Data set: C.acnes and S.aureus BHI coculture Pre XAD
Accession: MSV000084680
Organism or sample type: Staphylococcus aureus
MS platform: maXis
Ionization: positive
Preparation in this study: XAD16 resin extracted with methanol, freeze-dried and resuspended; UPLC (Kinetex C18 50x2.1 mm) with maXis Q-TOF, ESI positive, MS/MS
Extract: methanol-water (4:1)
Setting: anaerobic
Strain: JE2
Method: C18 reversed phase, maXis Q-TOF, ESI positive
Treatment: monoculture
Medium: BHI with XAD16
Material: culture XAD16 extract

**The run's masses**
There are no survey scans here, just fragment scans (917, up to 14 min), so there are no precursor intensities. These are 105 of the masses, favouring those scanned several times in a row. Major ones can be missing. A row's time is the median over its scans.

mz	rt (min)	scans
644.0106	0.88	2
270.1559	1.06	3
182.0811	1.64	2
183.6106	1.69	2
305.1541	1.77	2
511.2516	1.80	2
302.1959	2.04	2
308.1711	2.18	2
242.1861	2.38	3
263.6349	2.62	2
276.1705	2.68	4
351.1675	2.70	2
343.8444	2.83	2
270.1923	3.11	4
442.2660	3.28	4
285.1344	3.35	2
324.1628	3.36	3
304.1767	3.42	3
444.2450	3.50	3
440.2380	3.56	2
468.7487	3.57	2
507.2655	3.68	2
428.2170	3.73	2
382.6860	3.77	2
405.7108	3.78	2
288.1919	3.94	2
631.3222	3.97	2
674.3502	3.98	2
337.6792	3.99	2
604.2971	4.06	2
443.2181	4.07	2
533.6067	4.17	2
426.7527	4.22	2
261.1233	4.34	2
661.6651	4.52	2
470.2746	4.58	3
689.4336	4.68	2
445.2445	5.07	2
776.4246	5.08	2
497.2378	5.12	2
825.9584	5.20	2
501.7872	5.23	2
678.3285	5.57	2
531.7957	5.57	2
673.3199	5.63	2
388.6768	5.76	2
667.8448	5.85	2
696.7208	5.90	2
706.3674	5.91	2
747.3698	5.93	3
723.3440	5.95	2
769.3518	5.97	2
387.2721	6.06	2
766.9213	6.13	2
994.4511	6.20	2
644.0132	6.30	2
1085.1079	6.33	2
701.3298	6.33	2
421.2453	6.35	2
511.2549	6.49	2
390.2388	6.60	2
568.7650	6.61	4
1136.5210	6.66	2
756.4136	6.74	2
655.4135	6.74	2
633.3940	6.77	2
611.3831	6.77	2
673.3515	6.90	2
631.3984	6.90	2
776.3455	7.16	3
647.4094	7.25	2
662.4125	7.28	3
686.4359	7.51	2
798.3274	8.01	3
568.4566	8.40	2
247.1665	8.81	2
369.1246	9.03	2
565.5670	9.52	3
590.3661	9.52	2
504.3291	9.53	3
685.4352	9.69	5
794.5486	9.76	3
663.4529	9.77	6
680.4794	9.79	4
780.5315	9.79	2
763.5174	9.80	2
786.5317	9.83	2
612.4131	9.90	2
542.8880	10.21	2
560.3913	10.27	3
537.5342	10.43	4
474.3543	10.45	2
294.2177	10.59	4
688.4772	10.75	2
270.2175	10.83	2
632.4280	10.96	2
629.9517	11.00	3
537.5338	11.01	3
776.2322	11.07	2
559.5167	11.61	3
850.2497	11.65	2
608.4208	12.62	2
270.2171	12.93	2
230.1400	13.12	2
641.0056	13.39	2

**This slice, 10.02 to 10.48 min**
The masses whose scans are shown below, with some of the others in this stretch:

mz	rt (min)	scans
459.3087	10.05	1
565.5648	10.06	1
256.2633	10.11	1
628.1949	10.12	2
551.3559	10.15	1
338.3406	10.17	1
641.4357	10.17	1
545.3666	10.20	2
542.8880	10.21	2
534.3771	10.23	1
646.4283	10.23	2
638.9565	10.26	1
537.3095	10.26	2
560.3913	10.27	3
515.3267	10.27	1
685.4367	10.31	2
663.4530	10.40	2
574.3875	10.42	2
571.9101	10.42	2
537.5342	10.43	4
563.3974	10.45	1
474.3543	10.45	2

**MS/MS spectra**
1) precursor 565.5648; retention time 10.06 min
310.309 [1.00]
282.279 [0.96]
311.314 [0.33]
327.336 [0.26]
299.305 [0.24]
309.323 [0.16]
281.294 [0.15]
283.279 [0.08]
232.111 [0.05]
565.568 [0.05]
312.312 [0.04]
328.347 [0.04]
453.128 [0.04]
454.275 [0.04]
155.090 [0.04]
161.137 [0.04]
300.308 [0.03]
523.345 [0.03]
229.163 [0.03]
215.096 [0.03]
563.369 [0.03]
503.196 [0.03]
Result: The ion is C36H73N2O2+. This scan alone may not settle the call. Estimated probability 0.96.
Peak assignments: 565.568: precursor | 327.336: C20H43N2O+ | 299.305: C18H39N2O+ | 282.279: C18H36NO+ | 281.294: C18H37N2+

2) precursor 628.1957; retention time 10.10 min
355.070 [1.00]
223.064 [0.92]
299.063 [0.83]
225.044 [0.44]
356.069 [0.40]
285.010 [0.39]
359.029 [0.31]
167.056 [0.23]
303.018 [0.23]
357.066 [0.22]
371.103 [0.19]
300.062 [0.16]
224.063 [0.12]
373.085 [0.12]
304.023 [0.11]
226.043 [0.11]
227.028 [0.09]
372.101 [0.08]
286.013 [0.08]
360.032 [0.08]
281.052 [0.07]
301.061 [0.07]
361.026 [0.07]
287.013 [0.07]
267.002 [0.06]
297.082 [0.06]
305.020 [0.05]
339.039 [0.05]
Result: Likely siloxane background ion. Estimated probability 0.95.

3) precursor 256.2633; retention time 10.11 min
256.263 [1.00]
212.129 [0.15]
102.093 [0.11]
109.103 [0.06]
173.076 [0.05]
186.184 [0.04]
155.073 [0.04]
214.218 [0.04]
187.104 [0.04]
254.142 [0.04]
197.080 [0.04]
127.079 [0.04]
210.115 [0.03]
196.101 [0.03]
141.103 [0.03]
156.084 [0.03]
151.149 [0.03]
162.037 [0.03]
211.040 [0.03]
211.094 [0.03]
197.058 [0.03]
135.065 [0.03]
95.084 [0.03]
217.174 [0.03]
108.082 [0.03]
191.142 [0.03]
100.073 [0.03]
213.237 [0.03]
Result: Tentative composition C16H34NO+. This scan alone may not settle the call.

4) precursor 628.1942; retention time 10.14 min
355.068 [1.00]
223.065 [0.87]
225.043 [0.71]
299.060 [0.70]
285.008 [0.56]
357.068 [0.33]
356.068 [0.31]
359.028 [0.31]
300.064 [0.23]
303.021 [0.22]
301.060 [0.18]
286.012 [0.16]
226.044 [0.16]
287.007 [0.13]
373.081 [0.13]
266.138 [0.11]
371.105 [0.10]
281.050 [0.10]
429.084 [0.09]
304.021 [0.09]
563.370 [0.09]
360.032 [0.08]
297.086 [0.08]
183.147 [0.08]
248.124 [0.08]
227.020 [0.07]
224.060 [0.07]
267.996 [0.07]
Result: Likely siloxane background ion. Estimated probability 0.95.

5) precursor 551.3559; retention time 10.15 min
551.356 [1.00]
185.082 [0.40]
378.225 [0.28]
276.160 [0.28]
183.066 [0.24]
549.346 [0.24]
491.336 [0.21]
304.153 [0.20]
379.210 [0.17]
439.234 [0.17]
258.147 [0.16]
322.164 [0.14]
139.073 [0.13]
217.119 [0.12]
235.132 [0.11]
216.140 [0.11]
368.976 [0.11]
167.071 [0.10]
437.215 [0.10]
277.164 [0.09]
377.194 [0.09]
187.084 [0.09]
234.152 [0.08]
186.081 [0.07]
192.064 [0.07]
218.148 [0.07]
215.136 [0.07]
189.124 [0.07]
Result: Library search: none. No confident formula. Neutral losses: C2H4O2 to 491.336.

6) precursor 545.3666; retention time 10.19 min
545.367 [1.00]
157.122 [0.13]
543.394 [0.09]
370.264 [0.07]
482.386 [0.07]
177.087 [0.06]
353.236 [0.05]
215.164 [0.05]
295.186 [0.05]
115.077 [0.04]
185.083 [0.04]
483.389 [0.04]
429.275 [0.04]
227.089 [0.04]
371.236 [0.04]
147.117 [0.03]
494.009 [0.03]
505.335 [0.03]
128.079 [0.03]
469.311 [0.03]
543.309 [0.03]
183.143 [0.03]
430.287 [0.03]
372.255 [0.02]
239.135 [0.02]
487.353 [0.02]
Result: Tentative composition C27H54NaO9+. This ion alone may not settle the call.

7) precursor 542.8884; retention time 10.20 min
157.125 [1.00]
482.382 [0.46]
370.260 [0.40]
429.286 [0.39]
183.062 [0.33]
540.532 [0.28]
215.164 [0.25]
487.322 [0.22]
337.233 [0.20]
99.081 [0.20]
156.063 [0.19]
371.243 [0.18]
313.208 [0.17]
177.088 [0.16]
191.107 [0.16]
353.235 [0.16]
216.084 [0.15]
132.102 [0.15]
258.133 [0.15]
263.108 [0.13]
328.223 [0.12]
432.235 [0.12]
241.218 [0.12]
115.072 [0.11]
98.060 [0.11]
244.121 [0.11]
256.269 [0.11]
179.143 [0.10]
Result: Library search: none. No confident formula. Low-mass fragments fit 132.102 C6H14NO2+, 99.081 C6H11O+.

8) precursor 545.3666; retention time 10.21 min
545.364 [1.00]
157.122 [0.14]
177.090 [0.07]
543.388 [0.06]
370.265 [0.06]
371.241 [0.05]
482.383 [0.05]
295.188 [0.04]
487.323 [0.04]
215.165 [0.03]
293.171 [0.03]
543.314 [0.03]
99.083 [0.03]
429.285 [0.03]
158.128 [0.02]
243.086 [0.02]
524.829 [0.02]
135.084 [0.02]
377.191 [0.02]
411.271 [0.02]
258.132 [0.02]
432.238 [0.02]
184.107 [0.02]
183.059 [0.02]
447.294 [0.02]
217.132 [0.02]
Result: Tentative composition C27H54NaO9+. This ion alone may not settle the call.

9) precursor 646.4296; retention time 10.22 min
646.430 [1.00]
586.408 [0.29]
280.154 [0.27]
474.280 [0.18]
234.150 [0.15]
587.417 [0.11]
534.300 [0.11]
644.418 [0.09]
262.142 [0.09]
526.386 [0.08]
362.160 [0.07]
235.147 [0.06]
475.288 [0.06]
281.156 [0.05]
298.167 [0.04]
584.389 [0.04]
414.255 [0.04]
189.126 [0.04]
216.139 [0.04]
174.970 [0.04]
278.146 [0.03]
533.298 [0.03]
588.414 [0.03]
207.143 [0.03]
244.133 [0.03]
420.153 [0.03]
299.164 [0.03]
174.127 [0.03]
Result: Likely formula C35H61NO8 ([M+Na]+, ion C35H61NNaO8+). This scan alone may not settle the call. Estimated probability 0.74.
Peak assignments: 646.430: precursor | 586.408: C33H57NNaO6+ loss of C2H4O2 | 533.298: C27H44NNaO8+• | 526.386: C31H53NNaO4+ | 299.164: C19H23O3+ | 280.154: C15H22NO4+ | 262.142: C13H21NNaO3+ | 244.133: C15H18NO2+ | 234.150: C14H20NO2+ | 216.139: C14H18NO+ | 189.126: C11H18NaO+

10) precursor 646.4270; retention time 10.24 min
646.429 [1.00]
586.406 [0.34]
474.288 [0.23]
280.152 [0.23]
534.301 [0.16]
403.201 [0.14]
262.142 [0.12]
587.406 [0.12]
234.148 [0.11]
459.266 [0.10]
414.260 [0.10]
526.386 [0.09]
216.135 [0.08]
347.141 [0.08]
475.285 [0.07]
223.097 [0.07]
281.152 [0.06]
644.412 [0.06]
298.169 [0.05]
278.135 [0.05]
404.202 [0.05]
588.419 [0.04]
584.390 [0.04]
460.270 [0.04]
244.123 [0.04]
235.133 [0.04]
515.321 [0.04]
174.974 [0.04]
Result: Tentative composition C35H61NNaO8+.

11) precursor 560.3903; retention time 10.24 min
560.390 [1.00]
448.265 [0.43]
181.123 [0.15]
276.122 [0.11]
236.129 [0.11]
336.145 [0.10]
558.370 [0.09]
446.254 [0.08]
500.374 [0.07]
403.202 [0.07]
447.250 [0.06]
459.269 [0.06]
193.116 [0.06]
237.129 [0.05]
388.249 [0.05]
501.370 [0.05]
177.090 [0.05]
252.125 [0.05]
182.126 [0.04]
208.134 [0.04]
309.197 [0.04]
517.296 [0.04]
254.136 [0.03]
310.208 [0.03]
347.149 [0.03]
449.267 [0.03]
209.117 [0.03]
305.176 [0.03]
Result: Tentative composition C31H55NNaO6+. This scan alone may not settle the call.

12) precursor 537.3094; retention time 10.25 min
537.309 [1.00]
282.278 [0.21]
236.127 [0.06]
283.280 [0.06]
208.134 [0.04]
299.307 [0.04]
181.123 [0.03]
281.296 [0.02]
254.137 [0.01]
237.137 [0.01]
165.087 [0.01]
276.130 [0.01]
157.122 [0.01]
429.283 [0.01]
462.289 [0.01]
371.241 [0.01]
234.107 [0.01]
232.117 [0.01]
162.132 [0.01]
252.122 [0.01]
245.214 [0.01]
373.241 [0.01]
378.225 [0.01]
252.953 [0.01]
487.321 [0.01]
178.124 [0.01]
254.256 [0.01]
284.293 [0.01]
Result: Tentative composition C31H47NaO4P+. This ion alone may not settle the call.

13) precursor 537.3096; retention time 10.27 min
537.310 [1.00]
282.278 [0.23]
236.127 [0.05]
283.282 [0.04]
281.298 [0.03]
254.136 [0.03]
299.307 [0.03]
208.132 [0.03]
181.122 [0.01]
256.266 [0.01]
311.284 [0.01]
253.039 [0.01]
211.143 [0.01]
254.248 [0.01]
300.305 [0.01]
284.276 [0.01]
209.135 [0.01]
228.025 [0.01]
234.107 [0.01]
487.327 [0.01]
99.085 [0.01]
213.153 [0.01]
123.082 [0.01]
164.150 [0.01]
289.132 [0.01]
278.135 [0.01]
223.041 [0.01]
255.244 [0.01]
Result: Tentative composition C31H47NaO4P+. This ion alone may not settle the call.

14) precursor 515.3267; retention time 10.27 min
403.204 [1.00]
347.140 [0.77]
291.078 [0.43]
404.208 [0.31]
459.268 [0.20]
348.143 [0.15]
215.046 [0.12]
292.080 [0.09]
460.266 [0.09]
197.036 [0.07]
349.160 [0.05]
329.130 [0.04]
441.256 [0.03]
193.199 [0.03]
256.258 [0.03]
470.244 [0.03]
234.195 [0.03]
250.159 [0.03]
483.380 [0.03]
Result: Likely formula C31H47O4P ([M+H]+, ion C31H48O4P+). Estimated probability 0.89.
Peak assignments: 459.268: C27H40O4P+ loss of C4H8 | 403.204: C23H32O4P+ | 347.140: C19H24O4P+ | 291.078: C15H16O4P+ | 197.036: C9H10O3P+
Ranked candidates for C31H47O4P [M+H]+: CC(=O)CP(=O)(Oc1ccc(C(C)(C)C)cc1C(C)(C)C)Oc1ccc(C(C)(C)C)cc1C(C)(C)C (in silico): 0.06 | CC(C)(C)c1cc2c(c(C(C)(C)C)c1)OP(=O)(O)Oc1c(cc(C(C)(C)C)cc1C(C)(C)C)CCC2: 0.06 | none of these: 0.88

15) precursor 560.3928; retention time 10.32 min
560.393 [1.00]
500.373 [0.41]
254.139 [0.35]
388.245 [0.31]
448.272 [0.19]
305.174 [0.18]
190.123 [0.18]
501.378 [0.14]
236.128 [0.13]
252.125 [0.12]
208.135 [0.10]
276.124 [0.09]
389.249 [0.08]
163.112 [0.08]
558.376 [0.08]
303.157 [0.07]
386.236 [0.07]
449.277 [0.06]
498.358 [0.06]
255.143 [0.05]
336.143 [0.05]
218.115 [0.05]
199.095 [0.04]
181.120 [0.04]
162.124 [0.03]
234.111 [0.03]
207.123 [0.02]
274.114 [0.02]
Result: Likely formula C31H55NO6 ([M+Na]+, ion C31H55NNaO6+). Estimated probability 0.83.
Peak assignments: 560.393: precursor | 388.245: C21H35NNaO4+ | 336.143: C15H23NNaO6+ | 303.157: C16H24NaO4+ | 276.124: C15H18NO4+ | 254.139: C13H20NO4+ | 236.128: C13H18NO3+ | 234.111: C11H17NNaO3+ | 218.115: C11H17NNaO2+ | 207.123: C9H19O5+ | 190.123: C12H16NO+ | 181.120: C9H18NaO2+ | 163.112: C11H15O+

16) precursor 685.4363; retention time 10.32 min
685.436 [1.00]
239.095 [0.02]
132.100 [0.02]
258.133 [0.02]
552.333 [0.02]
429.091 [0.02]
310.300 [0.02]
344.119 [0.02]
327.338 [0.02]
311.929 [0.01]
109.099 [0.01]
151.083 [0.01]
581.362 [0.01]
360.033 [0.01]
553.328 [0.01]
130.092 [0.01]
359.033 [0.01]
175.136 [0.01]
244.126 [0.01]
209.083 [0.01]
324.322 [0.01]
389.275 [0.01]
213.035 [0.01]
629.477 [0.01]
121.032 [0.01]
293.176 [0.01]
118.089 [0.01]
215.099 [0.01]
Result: Tentative composition C42H63NaO4P+. This ion alone may not settle the call.

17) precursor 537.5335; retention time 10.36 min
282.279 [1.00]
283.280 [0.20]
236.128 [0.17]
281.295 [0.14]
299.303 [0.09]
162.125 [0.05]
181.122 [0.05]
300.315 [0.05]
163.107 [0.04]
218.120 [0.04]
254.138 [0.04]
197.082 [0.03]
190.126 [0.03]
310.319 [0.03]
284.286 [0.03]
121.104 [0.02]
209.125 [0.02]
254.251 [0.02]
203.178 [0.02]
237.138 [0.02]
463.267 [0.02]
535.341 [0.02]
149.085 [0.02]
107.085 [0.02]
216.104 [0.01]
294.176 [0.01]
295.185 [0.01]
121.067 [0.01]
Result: [M+H]+ of C34H68N2O2; a weak lead is N-[2-(hexadecanoylamino)ethyl]hexadecanamide, CCCCCCCCCCCCCCCC(=O)NCCNC(=O)CCCCCCCCCCCCCCC or something close to it. This scan alone may not settle the call. Estimated probability 0.65.
Peak assignments: 282.279: C18H36NO+ | 281.295: C18H37N2+ | 181.122: C11H17O2+

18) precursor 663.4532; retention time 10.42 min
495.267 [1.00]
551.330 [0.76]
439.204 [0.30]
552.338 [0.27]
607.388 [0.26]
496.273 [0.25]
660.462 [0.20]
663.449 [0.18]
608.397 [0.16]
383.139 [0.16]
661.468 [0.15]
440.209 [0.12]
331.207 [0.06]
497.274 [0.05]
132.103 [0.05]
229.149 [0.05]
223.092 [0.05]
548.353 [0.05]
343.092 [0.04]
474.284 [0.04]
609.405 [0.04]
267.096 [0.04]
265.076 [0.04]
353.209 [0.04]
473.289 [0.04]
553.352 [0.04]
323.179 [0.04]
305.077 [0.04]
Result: [M+H]+ of C42H63O4P, probably Tris(2,4-di-tert-butylphenyl)phosphate, CC(C)(C)c1ccc(OP(=O)(Oc2ccc(C(C)(C)C)cc2C(C)(C)C)Oc2ccc(C(C)(C)C)cc2C(C)(C)C)c(C(C)(C)C)c1. Estimated probability 0.81. Class: Organic phosphoric acids and derivatives.
Peak assignments: 663.449: precursor | 609.405: C38H58O4P+ loss of C4H6 | 608.397: C38H57O4P+• | 552.338: C34H49O4P+• | 551.330: C34H48O4P+ | 495.267: C30H40O4P+ | 439.204: C26H32O4P+ | 331.207: C24H27O+
Ranked candidates for C42H63O4P [M+H]+: Tris(2,4-di-tert-butylphenyl)phosphate, CC(C)(C)c1ccc(OP(=O)(Oc2ccc(C(C)(C)C)cc2C(C)(C)C)Oc2ccc(C(C)(C)C)cc2C(C)(C)C)c(C(C)(C)C)c1: 0.81 | none of these: 0.19

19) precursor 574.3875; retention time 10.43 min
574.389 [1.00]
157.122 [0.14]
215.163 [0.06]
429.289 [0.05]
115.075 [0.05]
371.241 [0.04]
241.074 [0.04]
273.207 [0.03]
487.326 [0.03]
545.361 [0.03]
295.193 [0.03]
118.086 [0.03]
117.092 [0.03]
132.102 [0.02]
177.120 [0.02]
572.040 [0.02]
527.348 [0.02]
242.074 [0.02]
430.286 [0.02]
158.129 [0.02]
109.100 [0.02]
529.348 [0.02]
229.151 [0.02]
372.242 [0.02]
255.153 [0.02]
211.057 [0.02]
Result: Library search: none. No confident formula. Low-mass fragments fit 158.129 C7H16N3O+, 132.102 C6H14NO2+, 118.086 C5H12NO2+, 117.092 C6H13O2+, 115.075 C6H11O2+.

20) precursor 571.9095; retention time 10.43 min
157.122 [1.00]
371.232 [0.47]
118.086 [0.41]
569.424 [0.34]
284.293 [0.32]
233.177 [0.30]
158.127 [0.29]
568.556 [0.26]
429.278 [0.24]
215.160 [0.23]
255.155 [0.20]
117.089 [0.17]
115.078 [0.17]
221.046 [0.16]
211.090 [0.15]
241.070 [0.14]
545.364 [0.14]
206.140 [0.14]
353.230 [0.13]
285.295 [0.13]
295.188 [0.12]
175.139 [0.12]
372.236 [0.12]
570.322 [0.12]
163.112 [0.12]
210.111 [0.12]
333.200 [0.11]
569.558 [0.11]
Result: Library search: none. No confident formula. Low-mass fragments fit 163.112 C11H15O+, 157.122 C9H17O2+.

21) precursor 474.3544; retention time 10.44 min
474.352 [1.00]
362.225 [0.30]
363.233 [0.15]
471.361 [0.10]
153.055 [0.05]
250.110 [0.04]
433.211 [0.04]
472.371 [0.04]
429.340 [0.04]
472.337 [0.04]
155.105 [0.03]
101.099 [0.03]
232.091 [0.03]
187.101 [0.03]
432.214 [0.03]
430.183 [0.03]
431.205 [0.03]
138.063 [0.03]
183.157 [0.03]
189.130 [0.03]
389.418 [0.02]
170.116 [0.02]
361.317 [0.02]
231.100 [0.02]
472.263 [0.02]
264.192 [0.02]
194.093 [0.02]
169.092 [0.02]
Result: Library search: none. No confident formula. Low-mass fragments fit 153.055 C8H9O3+.

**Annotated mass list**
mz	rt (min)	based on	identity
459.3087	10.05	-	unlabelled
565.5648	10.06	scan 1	probably C36H73N2O2+
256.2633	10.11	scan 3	tentatively C16H34NO+
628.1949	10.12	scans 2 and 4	probably a siloxane background ion
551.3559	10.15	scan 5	unlabelled
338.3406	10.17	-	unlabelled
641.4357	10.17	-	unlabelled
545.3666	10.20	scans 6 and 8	tentatively C27H54NaO9+
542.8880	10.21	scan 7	unlabelled
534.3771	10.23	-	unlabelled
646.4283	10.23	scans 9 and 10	probably C35H61NO8 [M+Na]+
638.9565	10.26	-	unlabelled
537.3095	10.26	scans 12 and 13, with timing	probably [M+Na]+ of the molecule that gives 515.3267 (C31H47O4P)
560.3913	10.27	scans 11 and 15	probably C31H55NO6 [M+Na]+
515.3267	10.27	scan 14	probably C31H47O4P [M+H]+
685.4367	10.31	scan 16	tentatively C42H63NaO4P+
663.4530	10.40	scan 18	likely Tris(2,4-di-tert-butylphenyl)phosphate, C42H63O4P [M+H]+, usually a lab contaminant
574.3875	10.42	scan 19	unlabelled
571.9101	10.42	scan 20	unlabelled
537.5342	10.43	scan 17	tentatively N-[2-(hexadecanoylamino)ethyl]hexadecanamide or an isomer, C34H68N2O2 [M+H]+, usually a lab contaminant
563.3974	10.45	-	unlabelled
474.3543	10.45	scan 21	unlabelled

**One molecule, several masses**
- At 10.27 min, 2 masses probably come from one molecule, C31H47O4P: 515.3267 [M+H]+ and 537.3095 [M+Na]+.